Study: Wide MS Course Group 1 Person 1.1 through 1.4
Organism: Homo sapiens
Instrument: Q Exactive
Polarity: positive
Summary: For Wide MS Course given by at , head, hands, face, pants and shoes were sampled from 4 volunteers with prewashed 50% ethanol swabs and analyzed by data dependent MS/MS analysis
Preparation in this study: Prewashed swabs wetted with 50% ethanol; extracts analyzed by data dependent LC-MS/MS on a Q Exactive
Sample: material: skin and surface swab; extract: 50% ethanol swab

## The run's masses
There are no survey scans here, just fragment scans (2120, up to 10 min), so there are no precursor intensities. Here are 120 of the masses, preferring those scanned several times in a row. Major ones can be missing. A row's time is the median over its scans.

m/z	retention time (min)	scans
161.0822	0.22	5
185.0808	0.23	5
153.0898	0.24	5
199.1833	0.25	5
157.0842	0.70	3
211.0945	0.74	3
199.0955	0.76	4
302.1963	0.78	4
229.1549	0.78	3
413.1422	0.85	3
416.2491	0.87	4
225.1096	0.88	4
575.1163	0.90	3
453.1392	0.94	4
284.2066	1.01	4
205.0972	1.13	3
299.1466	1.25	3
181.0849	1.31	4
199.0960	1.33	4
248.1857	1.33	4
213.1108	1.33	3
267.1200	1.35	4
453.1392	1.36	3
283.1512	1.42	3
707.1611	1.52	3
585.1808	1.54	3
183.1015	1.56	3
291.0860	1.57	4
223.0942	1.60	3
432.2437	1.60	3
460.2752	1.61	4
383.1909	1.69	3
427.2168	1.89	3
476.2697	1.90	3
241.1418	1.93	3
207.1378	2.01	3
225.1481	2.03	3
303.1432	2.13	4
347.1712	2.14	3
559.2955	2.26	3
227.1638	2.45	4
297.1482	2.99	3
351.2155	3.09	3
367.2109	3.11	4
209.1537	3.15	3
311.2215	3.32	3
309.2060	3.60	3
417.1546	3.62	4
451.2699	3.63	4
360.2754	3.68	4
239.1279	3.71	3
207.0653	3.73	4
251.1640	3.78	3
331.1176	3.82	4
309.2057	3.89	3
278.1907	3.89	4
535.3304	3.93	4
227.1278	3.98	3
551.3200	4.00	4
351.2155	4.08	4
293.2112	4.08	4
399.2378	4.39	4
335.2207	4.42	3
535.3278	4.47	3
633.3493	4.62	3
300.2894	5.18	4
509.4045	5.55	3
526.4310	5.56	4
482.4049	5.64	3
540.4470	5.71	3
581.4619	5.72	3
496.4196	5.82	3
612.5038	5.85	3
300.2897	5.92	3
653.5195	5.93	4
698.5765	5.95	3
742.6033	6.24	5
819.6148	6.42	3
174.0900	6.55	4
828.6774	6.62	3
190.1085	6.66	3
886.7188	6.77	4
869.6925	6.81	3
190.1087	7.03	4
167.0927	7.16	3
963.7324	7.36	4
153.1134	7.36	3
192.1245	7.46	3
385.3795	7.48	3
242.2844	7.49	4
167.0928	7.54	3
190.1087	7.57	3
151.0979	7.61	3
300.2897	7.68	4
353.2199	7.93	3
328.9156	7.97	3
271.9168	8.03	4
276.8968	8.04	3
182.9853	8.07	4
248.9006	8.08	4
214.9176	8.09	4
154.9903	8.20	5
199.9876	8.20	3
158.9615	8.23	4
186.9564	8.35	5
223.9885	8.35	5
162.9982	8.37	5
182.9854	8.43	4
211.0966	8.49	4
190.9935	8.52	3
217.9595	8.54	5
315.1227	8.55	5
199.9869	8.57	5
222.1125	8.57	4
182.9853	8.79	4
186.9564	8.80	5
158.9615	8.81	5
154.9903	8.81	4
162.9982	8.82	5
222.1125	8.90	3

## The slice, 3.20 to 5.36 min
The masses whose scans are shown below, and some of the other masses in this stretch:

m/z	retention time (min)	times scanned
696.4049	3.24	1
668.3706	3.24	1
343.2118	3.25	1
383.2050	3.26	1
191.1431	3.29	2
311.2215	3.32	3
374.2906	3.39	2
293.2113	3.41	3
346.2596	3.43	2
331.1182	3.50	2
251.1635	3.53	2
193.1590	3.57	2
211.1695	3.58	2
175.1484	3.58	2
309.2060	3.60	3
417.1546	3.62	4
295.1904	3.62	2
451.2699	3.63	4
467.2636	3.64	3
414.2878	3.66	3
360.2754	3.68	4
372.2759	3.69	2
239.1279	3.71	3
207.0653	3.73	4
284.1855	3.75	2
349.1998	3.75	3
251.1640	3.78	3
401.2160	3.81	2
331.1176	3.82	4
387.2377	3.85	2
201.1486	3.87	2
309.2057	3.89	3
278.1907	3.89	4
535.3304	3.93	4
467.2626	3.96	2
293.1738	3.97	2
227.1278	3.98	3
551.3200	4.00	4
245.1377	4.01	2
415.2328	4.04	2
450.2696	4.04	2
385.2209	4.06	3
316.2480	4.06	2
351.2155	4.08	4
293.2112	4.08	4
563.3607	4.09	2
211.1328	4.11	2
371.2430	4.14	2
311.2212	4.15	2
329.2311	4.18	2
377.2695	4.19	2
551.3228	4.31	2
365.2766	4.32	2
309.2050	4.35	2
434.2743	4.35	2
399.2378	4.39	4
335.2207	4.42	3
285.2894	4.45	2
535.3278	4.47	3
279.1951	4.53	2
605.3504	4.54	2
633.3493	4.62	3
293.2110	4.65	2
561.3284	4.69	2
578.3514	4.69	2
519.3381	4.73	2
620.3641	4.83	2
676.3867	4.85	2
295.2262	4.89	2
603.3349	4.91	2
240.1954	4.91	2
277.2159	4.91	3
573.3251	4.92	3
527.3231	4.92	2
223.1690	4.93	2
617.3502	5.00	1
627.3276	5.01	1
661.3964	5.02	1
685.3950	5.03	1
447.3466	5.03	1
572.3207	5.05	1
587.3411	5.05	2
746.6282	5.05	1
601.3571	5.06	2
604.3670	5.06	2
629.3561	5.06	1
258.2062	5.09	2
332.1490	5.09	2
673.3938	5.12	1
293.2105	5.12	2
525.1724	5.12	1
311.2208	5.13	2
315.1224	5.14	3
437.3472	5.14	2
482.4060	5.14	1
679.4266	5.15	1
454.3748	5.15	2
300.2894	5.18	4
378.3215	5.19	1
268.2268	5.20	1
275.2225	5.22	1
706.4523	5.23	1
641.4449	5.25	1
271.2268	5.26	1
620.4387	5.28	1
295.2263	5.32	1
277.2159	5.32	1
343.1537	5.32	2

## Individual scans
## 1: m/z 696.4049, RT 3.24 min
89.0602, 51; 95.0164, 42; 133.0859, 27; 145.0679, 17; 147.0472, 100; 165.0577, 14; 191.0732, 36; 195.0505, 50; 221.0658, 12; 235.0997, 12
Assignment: Small ions: 133.0859 C6H13O3+, 89.0602 C4H9O2+.

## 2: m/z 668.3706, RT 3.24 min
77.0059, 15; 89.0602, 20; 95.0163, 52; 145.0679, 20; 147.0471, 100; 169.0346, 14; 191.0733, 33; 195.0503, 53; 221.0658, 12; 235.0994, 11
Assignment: Small ions: 89.0602 C4H9O2+.

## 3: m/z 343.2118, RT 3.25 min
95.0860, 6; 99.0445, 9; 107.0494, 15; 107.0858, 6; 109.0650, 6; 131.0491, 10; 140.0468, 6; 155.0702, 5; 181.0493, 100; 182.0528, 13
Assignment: Ion formula probably C18H31O6+. Another ion of the same compound would help confirm this.
Peak formulas, by exact mass:
- 181.0493 = C9H9O4+
- 155.0702 = C8H11O3+
- 131.0491 = C9H7O+
- 109.0650 = C7H9O+
- 107.0858 = C8H11+
- 107.0494 = C7H7O+
- 99.0445 = C5H7O2+
- 95.0860 = C7H11+

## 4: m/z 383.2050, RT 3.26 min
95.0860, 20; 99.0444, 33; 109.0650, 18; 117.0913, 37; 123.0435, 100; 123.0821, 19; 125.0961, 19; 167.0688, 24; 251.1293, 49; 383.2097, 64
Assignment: Small ions: 125.0961 C8H13O+, 117.0913 C6H13O2+, 109.0650 C7H9O+, 99.0444 C5H7O2+, 95.0860 C7H11+.

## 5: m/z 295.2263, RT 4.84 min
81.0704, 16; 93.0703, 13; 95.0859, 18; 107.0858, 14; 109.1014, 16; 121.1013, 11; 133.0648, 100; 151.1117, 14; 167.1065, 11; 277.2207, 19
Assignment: C18H31O3+; most likely C18H30O3 as [M+H]+. No structure assigned.
Peak formulas, by exact mass:
- 167.1065 = C10H15O2+
- 151.1117 = C10H15O+
- 133.0648 = C9H9O+
- 121.1013 = C9H13+
- 109.1014 = C8H13+
- 107.0858 = C8H11+
- 95.0859 = C7H11+
- 93.0703 = C7H9+
- 81.0704 = C6H9+

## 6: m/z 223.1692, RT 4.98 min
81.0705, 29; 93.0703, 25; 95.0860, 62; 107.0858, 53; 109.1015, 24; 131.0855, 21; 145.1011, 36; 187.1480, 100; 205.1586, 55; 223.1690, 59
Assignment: Ion formula C14H23O2+; adduct and structure open.
Peak formulas, by exact mass:
- 223.1690 = precursor
- 205.1586 = C14H21O+
- 187.1480 = C14H19+
- 145.1011 = C11H13+
- 109.1015 = C8H13+
- 107.0858 = C8H11+
- 95.0860 = C7H11+
- 93.0703 = C7H9+
- 81.0705 = C6H9+

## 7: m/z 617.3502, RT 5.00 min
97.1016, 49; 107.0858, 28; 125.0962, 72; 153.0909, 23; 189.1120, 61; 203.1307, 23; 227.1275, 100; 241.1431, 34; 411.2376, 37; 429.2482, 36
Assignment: Ion formula probably C31H53O12+.
Peak formulas, by exact mass:
- 429.2482 = C22H37O8+
- 411.2376 = C22H35O7+
- 241.1431 = C13H21O4+
- 227.1275 = C12H19O4+
- 189.1120 = C9H17O4+
- 153.0909 = C9H13O2+
- 125.0962 = C8H13O+
- 107.0858 = C8H11+
- 97.1016 = C7H13+

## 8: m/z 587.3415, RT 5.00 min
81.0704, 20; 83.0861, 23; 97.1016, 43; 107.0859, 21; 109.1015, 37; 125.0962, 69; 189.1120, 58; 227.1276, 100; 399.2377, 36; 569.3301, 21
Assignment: Ion formula C30H51O11+; adduct and structure open. Another ion of the same compound would help confirm this.
Peak formulas, by exact mass:
- 399.2377 = C21H35O7+
- 227.1276 = C12H19O4+
- 189.1120 = C9H17O4+
- 125.0962 = C8H13O+
- 109.1015 = C8H13+
- 107.0859 = C8H11+
- 97.1016 = C7H13+
- 83.0861 = C6H11+
- 81.0704 = C6H9+

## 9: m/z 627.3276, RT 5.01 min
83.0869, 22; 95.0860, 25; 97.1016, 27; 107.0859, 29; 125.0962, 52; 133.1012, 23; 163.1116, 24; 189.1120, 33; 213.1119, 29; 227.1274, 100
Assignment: Tentative formulas, best first: C34H47N2O9+, score 0.17. Small ions: 133.1012 C10H13+, 125.0962 C8H13O+, 107.0859 C8H11+, 97.1016 C7H13+, 95.0860 C7H11+.

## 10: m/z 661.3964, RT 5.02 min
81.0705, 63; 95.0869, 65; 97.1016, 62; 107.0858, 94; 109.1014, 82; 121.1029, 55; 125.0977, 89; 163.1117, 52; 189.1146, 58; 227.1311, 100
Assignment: Small ions: 109.1014 C8H13+, 107.0858 C8H11+, 97.1016 C7H13+, 81.0705 C6H9+.

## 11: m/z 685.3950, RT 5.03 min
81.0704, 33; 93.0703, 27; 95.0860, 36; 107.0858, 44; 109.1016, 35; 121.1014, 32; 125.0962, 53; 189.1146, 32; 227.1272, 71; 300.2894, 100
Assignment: Ion formula probably C39H57O10+.
Ranked candidates for C39H56O10 [M+H]+:
- CC=C(C)C1OC2(CC3CC(CC=C(C)C(OC(=O)C(C)C)C(C)C=CC=C4COC5C(OC)C(C)=CC(C(=O)O3)C45O)O2)C(O)CC1C, p=0.21
- CC=C(C)C1OC2(CC3CC(CC=C(C)CC(C)C=CC=C4COC5C(O)C(COC(=O)CC(C)C)=CC(C(=O)O3)C45O)O2)C(O)CC1C, p=0.06
- CC=C(C)C1OC2(CC3CC(CC=C(C)CC(C)C=CC=C4COC5C(O)C(C)=CC(C(=O)O3)C45O)O2)C(O)C(COC(=O)C(C)C)C1C, p=0.03
- something else, p=0.70
Peak formulas, by exact mass:
- 227.1272 = C12H19O4+
- 125.0962 = C8H13O+
- 121.1014 = C9H13+
- 109.1016 = C8H13+
- 107.0858 = C8H11+
- 95.0860 = C7H11+
- 93.0703 = C7H9+
- 81.0704 = C6H9+

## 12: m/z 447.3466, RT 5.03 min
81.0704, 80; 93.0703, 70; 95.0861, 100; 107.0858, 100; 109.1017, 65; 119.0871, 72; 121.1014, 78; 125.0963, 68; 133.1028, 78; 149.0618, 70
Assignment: Tentative formulas, best first: C28H47O4+, score 0.48. Small ions: 125.0963 C8H13O+, 121.1014 C9H13+, 109.1017 C8H13+, 107.0858 C8H11+, 95.0861 C7H11+, 93.0703 C7H9+, 81.0704 C6H9+.

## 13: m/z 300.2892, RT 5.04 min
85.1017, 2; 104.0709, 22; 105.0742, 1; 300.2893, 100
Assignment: Ion formula C18H38NO2+; adduct and structure open. Likely class: Carboxylic acids and derivatives.
Peak formulas, by exact mass:
- 300.2893 = precursor
- 104.0709 = C4H10NO2+
- 85.1017 = C6H13+

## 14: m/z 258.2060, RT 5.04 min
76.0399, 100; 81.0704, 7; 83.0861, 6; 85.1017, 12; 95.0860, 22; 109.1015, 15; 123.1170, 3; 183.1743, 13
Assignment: Level 3: C14H27NO3 | [M+H]+ | N-Lauroylglycine or isomer | CCCCCCCCCCCC(=O)NCC(=O)O The spectrum does not place double bonds or branches. Class: Organic acids and derivatives / Carboxylic acids and derivatives.
Peak formulas, by exact mass:
- 183.1743 = C12H23O+
- 123.1170 = C9H15+
- 109.1015 = C8H13+
- 95.0860 = C7H11+
- 85.1017 = C6H13+
- 83.0861 = C6H11+
- 81.0704 = C6H9+
- 76.0399 = C2H6NO2+

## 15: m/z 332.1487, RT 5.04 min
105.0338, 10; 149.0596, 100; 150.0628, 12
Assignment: Best structure, with high confidence: Diethylene glycol dibenzoate, O=C(OCCOCCOC(=O)c1ccccc1)c1ccccc1 (C18H18O5, [M+NH4]+). Likely class: Benzene and substituted derivatives.
Ranked candidates for C18H18O5 [M+NH4]+:
- Diethylene glycol dibenzoate, O=C(OCCOCCOC(=O)c1ccccc1)c1ccccc1, p=0.97
- something else, p=0.03
Peak formulas, by exact mass:
- 149.0596 = C9H9O2+ (*CCOC(=O)c1ccccc1)
- 105.0338 = C7H5O+ benzoyl

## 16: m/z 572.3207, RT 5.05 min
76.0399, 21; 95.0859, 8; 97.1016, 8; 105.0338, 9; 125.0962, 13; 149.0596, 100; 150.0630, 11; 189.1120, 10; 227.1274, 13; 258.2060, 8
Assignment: Tentative formulas, best first: C32H46NO8+, score 0.64. Under C32H46NO8+: peaks explained: 258.2060 C14H28NO3+, 227.1274 C12H19O4+, 189.1120 C9H17O4+, 149.0596 C9H9O2+, 125.0962 C8H13O+, 105.0338 C7H5O+, 97.1016 C7H13+, 95.0859 C7H11+.

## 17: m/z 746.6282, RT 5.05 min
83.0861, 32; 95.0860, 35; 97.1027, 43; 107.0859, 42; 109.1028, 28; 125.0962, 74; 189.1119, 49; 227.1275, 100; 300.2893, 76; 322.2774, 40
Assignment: Small ions: 125.0962 C8H13O+, 107.0859 C8H11+, 95.0860 C7H11+, 83.0861 C6H11+.

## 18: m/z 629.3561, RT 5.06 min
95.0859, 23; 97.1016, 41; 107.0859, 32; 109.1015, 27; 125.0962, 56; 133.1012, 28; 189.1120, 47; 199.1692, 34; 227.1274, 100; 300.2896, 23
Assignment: C32H53O12+; most likely C32H52O12 as [M+H]+. No structure assigned.
Peak formulas, by exact mass:
- 227.1274 = C12H19O4+
- 199.1692 = C12H23O2+
- 189.1120 = C9H17O4+
- 133.1012 = C10H13+
- 125.0962 = C8H13O+
- 109.1015 = C8H13+
- 107.0859 = C8H11+
- 97.1016 = C7H13+
- 95.0859 = C7H11+

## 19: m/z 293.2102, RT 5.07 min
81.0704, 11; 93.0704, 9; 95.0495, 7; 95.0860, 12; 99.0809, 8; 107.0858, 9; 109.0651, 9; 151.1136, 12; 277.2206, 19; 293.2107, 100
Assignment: Ion formula C18H29O3+; adduct and structure open. Likely class: Fatty Acyls.
Peak formulas, by exact mass:
- 293.2107 = precursor
- 109.0651 = C7H9O+
- 107.0858 = C8H11+
- 99.0809 = C6H11O+
- 95.0860 = C7H11+
- 95.0495 = C6H7O+
- 93.0704 = C7H9+
- 81.0704 = C6H9+

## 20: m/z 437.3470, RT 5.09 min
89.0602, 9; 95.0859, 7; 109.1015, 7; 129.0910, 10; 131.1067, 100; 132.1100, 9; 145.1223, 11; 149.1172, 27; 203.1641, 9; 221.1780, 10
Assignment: Tentative formulas, best first: C23H49O7+, score 0.52. If right, neutral C23H48O7, [M+H]+. Under C23H49O7+: peaks explained: 203.1641 C11H23O3+, 149.1172 C7H17O3+, 145.1223 C8H17O2+, 131.1067 C7H15O2+, 129.0910 C7H13O2+, 109.1015 C8H13+, 95.0859 C7H11+, 89.0602 C4H9O2+.

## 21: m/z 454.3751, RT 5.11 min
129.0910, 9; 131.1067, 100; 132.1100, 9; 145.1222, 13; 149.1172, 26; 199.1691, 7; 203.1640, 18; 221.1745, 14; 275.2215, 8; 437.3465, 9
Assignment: Level 4: C24H47N5O3 | [M+H]+.
Peak formulas, by exact mass:
- 203.1640 = C11H23O3+
- 199.1691 = C12H23O2+
- 149.1172 = C7H17O3+
- 145.1222 = C8H17O2+
- 131.1067 = C7H15O2+
- 129.0910 = C7H13O2+

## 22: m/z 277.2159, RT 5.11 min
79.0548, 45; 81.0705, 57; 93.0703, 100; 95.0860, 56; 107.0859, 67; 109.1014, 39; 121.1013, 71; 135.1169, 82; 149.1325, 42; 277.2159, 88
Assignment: This mass peaks at the same time as that of scan 5, and together they fit one molecule, C18H30O3, as [M+H]+ there and [M+H-H2O]+ here. The ion is then C18H29O2+.
Peak formulas, by exact mass:
- 277.2159 = precursor
- 149.1325 = C11H17+
- 135.1169 = C10H15+
- 121.1013 = C9H13+
- 109.1014 = C8H13+
- 107.0859 = C8H11+
- 95.0860 = C7H11+
- 93.0703 = C7H9+
- 81.0705 = C6H9+
- 79.0548 = C6H7+

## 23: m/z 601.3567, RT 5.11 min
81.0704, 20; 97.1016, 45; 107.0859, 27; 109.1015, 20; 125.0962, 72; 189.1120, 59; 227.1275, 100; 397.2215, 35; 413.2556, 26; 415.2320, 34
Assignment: Ion formula probably C31H53O11+. Another ion of the same compound would help confirm this.
Peak formulas, by exact mass:
- 415.2320 = C21H35O8+
- 413.2556 = C22H37O7+
- 397.2215 = C21H33O7+
- 227.1275 = C12H19O4+
- 189.1120 = C9H17O4+
- 125.0962 = C8H13O+
- 109.1015 = C8H13+
- 107.0859 = C8H11+
- 97.1016 = C7H13+
- 81.0704 = C6H9+

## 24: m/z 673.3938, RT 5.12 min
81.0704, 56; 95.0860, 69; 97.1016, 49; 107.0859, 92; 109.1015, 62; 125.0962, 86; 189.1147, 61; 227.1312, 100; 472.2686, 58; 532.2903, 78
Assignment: Ion formula C38H57O10+; adduct and structure open.
Peak formulas, by exact mass:
- 472.2686 = C24H40O9+•
- 125.0962 = C8H13O+
- 109.1015 = C8H13+
- 107.0859 = C8H11+
- 97.1016 = C7H13+
- 95.0860 = C7H11+
- 81.0704 = C6H9+

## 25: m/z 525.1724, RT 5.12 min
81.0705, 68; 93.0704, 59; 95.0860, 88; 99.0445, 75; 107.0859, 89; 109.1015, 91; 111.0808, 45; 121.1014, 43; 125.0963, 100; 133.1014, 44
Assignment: Ion formula probably C26H30NaO10+. Another ion of the same compound would help confirm this.
Peak formulas, by exact mass:
- 133.1014 = C10H13+
- 125.0963 = C8H13O+
- 121.1014 = C9H13+
- 111.0808 = C7H11O+
- 109.1015 = C8H13+
- 107.0859 = C8H11+
- 99.0445 = C5H7O2+
- 95.0860 = C7H11+
- 93.0704 = C7H9+
- 81.0705 = C6H9+

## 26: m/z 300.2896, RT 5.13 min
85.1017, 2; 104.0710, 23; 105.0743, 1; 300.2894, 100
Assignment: Ion formula C18H38NO2+; adduct and structure open. Likely class: Carboxylic acids and derivatives.
Peak formulas, by exact mass:
- 300.2894 = precursor
- 104.0710 = C4H10NO2+
- 85.1017 = C6H13+

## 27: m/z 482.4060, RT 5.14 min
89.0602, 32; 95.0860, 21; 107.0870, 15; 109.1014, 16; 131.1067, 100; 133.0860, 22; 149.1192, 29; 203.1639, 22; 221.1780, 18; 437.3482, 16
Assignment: Mass differences fit C2H7N to 437.3482. Small ions: 133.0860 C6H13O3+, 131.1067 C7H15O2+, 109.1014 C8H13+, 95.0860 C7H11+, 89.0602 C4H9O2+.

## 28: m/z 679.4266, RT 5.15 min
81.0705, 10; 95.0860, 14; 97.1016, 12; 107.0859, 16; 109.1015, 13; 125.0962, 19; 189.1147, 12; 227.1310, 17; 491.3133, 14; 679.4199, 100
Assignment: Small ions: 125.0962 C8H13O+, 109.1015 C8H13+, 107.0859 C8H11+, 97.1016 C7H13+, 95.0860 C7H11+, 81.0705 C6H9+.

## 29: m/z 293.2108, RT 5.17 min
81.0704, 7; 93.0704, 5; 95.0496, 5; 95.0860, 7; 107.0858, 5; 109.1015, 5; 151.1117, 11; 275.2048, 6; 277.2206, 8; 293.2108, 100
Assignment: Ion formula C18H29O3+; adduct and structure open. Likely class: Fatty Acyls.
Peak formulas, by exact mass:
- 293.2108 = precursor
- 151.1117 = C10H15O+
- 109.1015 = C8H13+
- 107.0858 = C8H11+
- 95.0860 = C7H11+
- 95.0496 = C6H7O+
- 93.0704 = C7H9+
- 81.0704 = C6H9+

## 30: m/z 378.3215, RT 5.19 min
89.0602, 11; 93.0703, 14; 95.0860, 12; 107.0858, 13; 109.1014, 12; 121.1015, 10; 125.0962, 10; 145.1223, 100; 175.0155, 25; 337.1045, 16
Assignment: Ion formula probably C20H44NO5+.
Peak formulas, by exact mass:
- 145.1223 = C8H17O2+
- 125.0962 = C8H13O+
- 121.1015 = C9H13+
- 109.1014 = C8H13+
- 107.0858 = C8H11+
- 95.0860 = C7H11+
- 93.0703 = C7H9+

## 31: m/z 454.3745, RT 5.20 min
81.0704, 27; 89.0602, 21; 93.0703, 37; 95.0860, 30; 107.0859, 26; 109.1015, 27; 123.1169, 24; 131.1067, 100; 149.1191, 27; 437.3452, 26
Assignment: Small ions: 131.1067 C7H15O2+, 123.1169 C9H15+, 109.1015 C8H13+, 107.0859 C8H11+, 95.0860 C7H11+, 93.0703 C7H9+, 89.0602 C4H9O2+, 81.0704 C6H9+.

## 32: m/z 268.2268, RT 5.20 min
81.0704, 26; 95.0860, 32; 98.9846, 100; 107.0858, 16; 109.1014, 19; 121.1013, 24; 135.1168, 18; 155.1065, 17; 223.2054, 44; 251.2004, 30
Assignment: Ion formula probably C16H30NO2+.
Peak formulas, by exact mass:
- 251.2004 = C16H27O2+
- 223.2054 = C15H27O+
- 155.1065 = C9H15O2+
- 135.1168 = C10H15+
- 121.1013 = C9H13+
- 109.1014 = C8H13+
- 107.0858 = C8H11+
- 95.0860 = C7H11+
- 81.0704 = C6H9+

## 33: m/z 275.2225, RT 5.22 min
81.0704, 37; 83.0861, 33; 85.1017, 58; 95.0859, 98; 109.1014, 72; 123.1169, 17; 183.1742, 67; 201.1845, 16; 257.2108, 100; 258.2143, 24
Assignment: Likely the lipid MG 12:0 (C15H30O4, [M+H]+).
Peak formulas, by exact mass:
- 257.2108 = C15H29O3+
- 201.1845 = C12H25O2+
- 183.1742 = C12H23O+
- 123.1169 = C9H15+
- 109.1014 = C8H13+
- 95.0859 = C7H11+
- 85.1017 = C6H13+
- 83.0861 = C6H11+
- 81.0704 = C6H9+

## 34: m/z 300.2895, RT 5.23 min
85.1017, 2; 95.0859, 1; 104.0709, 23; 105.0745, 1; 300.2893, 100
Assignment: Ion formula C18H38NO2+; adduct and structure open. Likely class: Carboxylic acids and derivatives.
Peak formulas, by exact mass:
- 300.2893 = precursor
- 104.0709 = C4H10NO2+
- 85.1017 = C6H13+

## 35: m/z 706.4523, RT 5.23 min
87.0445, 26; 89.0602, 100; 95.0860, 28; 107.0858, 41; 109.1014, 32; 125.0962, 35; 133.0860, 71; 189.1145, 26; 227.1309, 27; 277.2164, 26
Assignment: Tentative formulas, best first: C39H64NO10+, score 0.68. Under C39H64NO10+: fragment formulas: 277.2164 C18H29O2+, 125.0962 C8H13O+, 109.1014 C8H13+, 107.0858 C8H11+, 95.0860 C7H11+, 87.0445 C4H7O2+.

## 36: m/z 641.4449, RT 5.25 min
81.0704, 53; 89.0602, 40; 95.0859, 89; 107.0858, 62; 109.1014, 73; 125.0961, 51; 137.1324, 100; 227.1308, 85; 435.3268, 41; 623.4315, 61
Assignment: Ion formula probably C32H65O12+. A better scan would help confirm this.
Ranked candidates for C32H64O12 [M+H]+:
- CCCCCCCCCCCC(=O)OCCOCCOCCOCCOCCOCCOCCOCCOCCOCCO, p=0.48
- something else, p=0.52
Peak formulas, by exact mass:
- 137.1324 = C10H17+
- 125.0961 = C8H13O+
- 109.1014 = C8H13+
- 107.0858 = C8H11+
- 95.0859 = C7H11+
- 89.0602 = C4H9O2+
- 81.0704 = C6H9+

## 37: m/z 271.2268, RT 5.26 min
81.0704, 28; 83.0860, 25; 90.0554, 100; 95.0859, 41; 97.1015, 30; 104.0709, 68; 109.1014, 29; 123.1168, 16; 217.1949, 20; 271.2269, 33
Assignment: C16H31O3+; most likely C16H30O3 as [M+H]+. No structure assigned.
Peak formulas, by exact mass:
- 271.2269 = precursor
- 217.1949 = C16H25+
- 123.1168 = C9H15+
- 109.1014 = C8H13+
- 97.1015 = C7H13+
- 95.0859 = C7H11+
- 83.0860 = C6H11+
- 81.0704 = C6H9+

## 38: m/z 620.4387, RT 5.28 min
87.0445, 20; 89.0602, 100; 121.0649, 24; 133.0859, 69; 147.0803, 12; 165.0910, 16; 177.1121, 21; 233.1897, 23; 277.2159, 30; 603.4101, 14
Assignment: Tentatively Igepal CA, CC(C)(C)CC(C)(C)c1ccc(OCCOCCOCCOCCOCCOCCOCCOCCOCCO)cc1 (C32H58O10, [M+NH4]+). Likely class: Benzene and substituted derivatives.
Ranked candidates for C32H58O10 [M+NH4]+:
- Igepal CA, CC(C)(C)CC(C)(C)c1ccc(OCCOCCOCCOCCOCCOCCOCCOCCOCCO)cc1, p=0.54
- CCCCCCCCc1ccc(OCCOCCOCCOCCOCCOCCOCCOCCOCCO)cc1, p=0.13
- something else, p=0.33
Peak formulas, by exact mass:
- 603.4101 = C32H59O10+
- 277.2159 = C18H29O2+
- 233.1897 = C16H25O+
- 177.1121 = C8H17O4+
- 165.0910 = C10H13O2+
- 147.0803 = C10H11O+
- 133.0859 = C6H13O3+
- 121.0649 = C8H9O+
- 89.0602 = C4H9O2+
- 87.0445 = C4H7O2+

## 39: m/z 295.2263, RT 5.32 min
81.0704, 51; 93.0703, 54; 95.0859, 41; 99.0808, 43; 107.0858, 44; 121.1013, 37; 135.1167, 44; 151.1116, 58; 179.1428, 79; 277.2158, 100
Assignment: A weak lead: FA 18:3;O, C18H30O3, [M+H]+.
Peak formulas, by exact mass:
- 277.2158 = C18H29O2+
- 179.1428 = C12H19O+
- 151.1116 = C10H15O+
- 135.1167 = C10H15+
- 121.1013 = C9H13+
- 107.0858 = C8H11+
- 99.0808 = C6H11O+
- 95.0859 = C7H11+
- 93.0703 = C7H9+
- 81.0704 = C6H9+

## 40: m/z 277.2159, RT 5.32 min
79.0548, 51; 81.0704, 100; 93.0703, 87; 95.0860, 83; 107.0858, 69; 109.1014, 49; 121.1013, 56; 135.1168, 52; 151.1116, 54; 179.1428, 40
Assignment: Elutes with scan 39, and together they fit one molecule, C18H30O3, as [M+H]+ there and [M+H-H2O]+ here. From this scan alone: Level 3: C18H28O2 | [M+H]+ | FA 18:4 or isomer. Compound class: fatty acid.
Peak formulas, by exact mass:
- 179.1428 = C12H19O+
- 151.1116 = C10H15O+
- 135.1168 = C10H15+
- 121.1013 = C9H13+
- 109.1014 = C8H13+
- 107.0858 = C8H11+
- 95.0860 = C7H11+
- 93.0703 = C7H9+
- 81.0704 = C6H9+
- 79.0548 = C6H7+

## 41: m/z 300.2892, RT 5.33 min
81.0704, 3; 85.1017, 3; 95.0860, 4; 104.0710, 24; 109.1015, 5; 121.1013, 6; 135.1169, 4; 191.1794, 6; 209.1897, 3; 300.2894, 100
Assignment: Ion formula C18H38NO2+; adduct and structure open. A better scan would help confirm this.
Peak formulas, by exact mass:
- 300.2894 = precursor
- 135.1169 = C10H15+
- 121.1013 = C9H13+
- 109.1015 = C8H13+
- 104.0710 = C4H10NO2+
- 95.0860 = C7H11+
- 85.1017 = C6H13+
- 81.0704 = C6H9+

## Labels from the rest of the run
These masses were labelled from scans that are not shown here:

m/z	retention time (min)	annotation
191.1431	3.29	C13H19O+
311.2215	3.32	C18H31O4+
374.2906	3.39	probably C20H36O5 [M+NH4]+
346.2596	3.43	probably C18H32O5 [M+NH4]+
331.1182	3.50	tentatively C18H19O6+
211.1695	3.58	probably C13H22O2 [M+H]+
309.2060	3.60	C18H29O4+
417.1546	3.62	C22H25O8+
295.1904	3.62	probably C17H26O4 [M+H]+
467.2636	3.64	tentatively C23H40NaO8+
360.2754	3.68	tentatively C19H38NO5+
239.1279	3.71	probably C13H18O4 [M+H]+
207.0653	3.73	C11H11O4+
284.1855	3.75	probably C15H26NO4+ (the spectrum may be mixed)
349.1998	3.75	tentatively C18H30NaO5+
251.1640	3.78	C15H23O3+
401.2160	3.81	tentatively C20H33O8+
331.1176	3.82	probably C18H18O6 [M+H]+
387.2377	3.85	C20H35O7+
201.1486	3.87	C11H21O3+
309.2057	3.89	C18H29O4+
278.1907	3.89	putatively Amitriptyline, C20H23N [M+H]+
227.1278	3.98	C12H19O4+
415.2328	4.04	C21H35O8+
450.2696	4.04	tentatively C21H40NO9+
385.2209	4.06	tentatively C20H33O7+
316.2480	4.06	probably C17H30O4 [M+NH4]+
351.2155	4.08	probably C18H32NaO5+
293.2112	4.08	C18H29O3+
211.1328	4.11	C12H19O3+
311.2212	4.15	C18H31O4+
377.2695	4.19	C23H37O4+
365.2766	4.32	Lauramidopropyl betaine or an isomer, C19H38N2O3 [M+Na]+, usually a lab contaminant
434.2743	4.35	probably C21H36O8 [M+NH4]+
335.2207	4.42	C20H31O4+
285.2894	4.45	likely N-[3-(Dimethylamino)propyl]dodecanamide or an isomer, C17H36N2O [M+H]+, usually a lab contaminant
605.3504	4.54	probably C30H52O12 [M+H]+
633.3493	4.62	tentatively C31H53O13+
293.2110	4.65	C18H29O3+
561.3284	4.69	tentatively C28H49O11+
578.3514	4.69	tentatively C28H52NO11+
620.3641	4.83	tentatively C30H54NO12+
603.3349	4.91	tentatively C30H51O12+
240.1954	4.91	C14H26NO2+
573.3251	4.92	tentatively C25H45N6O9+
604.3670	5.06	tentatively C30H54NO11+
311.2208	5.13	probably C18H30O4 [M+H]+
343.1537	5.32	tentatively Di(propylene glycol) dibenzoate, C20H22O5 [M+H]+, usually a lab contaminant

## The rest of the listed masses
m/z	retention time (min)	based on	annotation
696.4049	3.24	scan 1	unassigned
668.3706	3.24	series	probably a PEG-type polymer or detergent, in a series 44.026 Da apart in neutral mass
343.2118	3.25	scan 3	tentatively C18H31O6+
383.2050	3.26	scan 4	unassigned
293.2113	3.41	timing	probably [M+H-2H2O]+ of the molecule that gives 346.2596 (C18H32O5)
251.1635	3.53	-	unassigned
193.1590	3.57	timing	probably [M+H-H2O]+ of the molecule that gives 211.1695 (C13H22O2)
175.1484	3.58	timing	probably [M+H-2H2O]+ of the molecule that gives 211.1695 (C13H22O2)
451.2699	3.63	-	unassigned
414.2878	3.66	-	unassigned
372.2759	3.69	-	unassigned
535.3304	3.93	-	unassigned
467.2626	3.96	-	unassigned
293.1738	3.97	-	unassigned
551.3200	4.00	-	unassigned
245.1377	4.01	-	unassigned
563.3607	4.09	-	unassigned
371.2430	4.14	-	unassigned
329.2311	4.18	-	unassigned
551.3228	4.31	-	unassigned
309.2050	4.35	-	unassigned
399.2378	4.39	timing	probably [M+H-H2O]+ of the molecule that gives 434.2743 (C21H36O8)
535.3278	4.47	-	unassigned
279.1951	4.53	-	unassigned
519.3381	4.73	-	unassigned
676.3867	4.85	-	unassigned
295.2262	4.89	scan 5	probably C18H30O3 [M+H]+
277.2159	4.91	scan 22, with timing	probably [M+H-H2O]+ of the molecule that gives 295.2262 (C18H30O3)
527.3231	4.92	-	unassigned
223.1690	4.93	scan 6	C14H23O2+
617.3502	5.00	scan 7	tentatively C31H53O12+
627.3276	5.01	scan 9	unassigned
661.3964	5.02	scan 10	unassigned
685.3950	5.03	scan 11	tentatively C39H57O10+
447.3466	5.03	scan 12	unassigned
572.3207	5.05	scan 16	unassigned
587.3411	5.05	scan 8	probably C30H51O11+
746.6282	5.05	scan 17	unassigned
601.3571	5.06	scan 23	tentatively C31H53O11+
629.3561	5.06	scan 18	probably C32H52O12 [M+H]+
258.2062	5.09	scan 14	tentatively N-Lauroylglycine or an isomer, C14H27NO3 [M+H]+
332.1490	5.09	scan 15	Diethylene glycol dibenzoate, C18H18O5 [M+NH4]+, usually a lab contaminant
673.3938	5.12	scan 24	C38H57O10+
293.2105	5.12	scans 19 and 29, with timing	probably [M+H-H2O]+ of the molecule that gives 311.2208 (C18H30O4)
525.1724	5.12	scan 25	tentatively C26H30NaO10+
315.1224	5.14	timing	probably [M+H]+ of the molecule that gives 332.1490 (Diethylene glycol dibenzoate), usually a lab contaminant
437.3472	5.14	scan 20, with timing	probably [M+H-NH3]+ of the molecule that gives 454.3748 (C24H47N5O3)
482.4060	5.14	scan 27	unassigned
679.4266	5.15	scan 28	unassigned
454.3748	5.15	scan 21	probably C24H47N5O3 [M+H]+
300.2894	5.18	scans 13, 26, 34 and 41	C18H38NO2+
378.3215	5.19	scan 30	tentatively C20H44NO5+
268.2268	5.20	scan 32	tentatively C16H30NO2+
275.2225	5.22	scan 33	likely MG 12:0, C15H30O4 [M+H]+
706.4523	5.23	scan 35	unassigned
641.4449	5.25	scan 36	tentatively C32H65O12+
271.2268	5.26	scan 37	probably C16H30O3 [M+H]+
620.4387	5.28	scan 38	tentatively Igepal CA, C32H58O10 [M+NH4]+, usually a lab contaminant
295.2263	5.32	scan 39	tentatively FA 18:3;O, C18H30O3 [M+H]+
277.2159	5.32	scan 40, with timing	tentatively FA 18:4 or an isomer, C18H28O2 [M+H]+, though it may just be [M+H-H2O]+ of the molecule that gives 295.2263 (tentatively FA 18:3;O)

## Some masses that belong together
- At 3.43 min, 2 masses probably come from one molecule, C18H32O5: 346.2596 [M+NH4]+ and 293.2113 [M+H-2H2O]+.
- At 3.58 min, 3 masses probably come from one molecule, C13H22O2: 211.1695 [M+H]+, 193.1590 [M+H-H2O]+ and 175.1484 [M+H-2H2O]+.
- At 4.35 min, 2 masses probably come from one molecule, C21H36O8: 434.2743 [M+NH4]+ and 399.2378 [M+H-H2O]+.
- At 4.89 min, 2 masses probably come from one molecule, C18H30O3: 295.2262 [M+H]+ and 277.2159 [M+H-H2O]+.
- At 5.09 min, 2 masses probably come from one molecule, Diethylene glycol dibenzoate (C18H18O5), usually a lab contaminant: 332.1490 [M+NH4]+ and 315.1224 [M+H]+.
- At 5.13 min, 2 masses probably come from one molecule, C18H30O4: 311.2208 [M+H]+ and 293.2105 [M+H-H2O]+.
- At 5.15 min, 2 masses probably come from one molecule, C24H47N5O3: 454.3748 [M+H]+ and 437.3472 [M+H-NH3]+.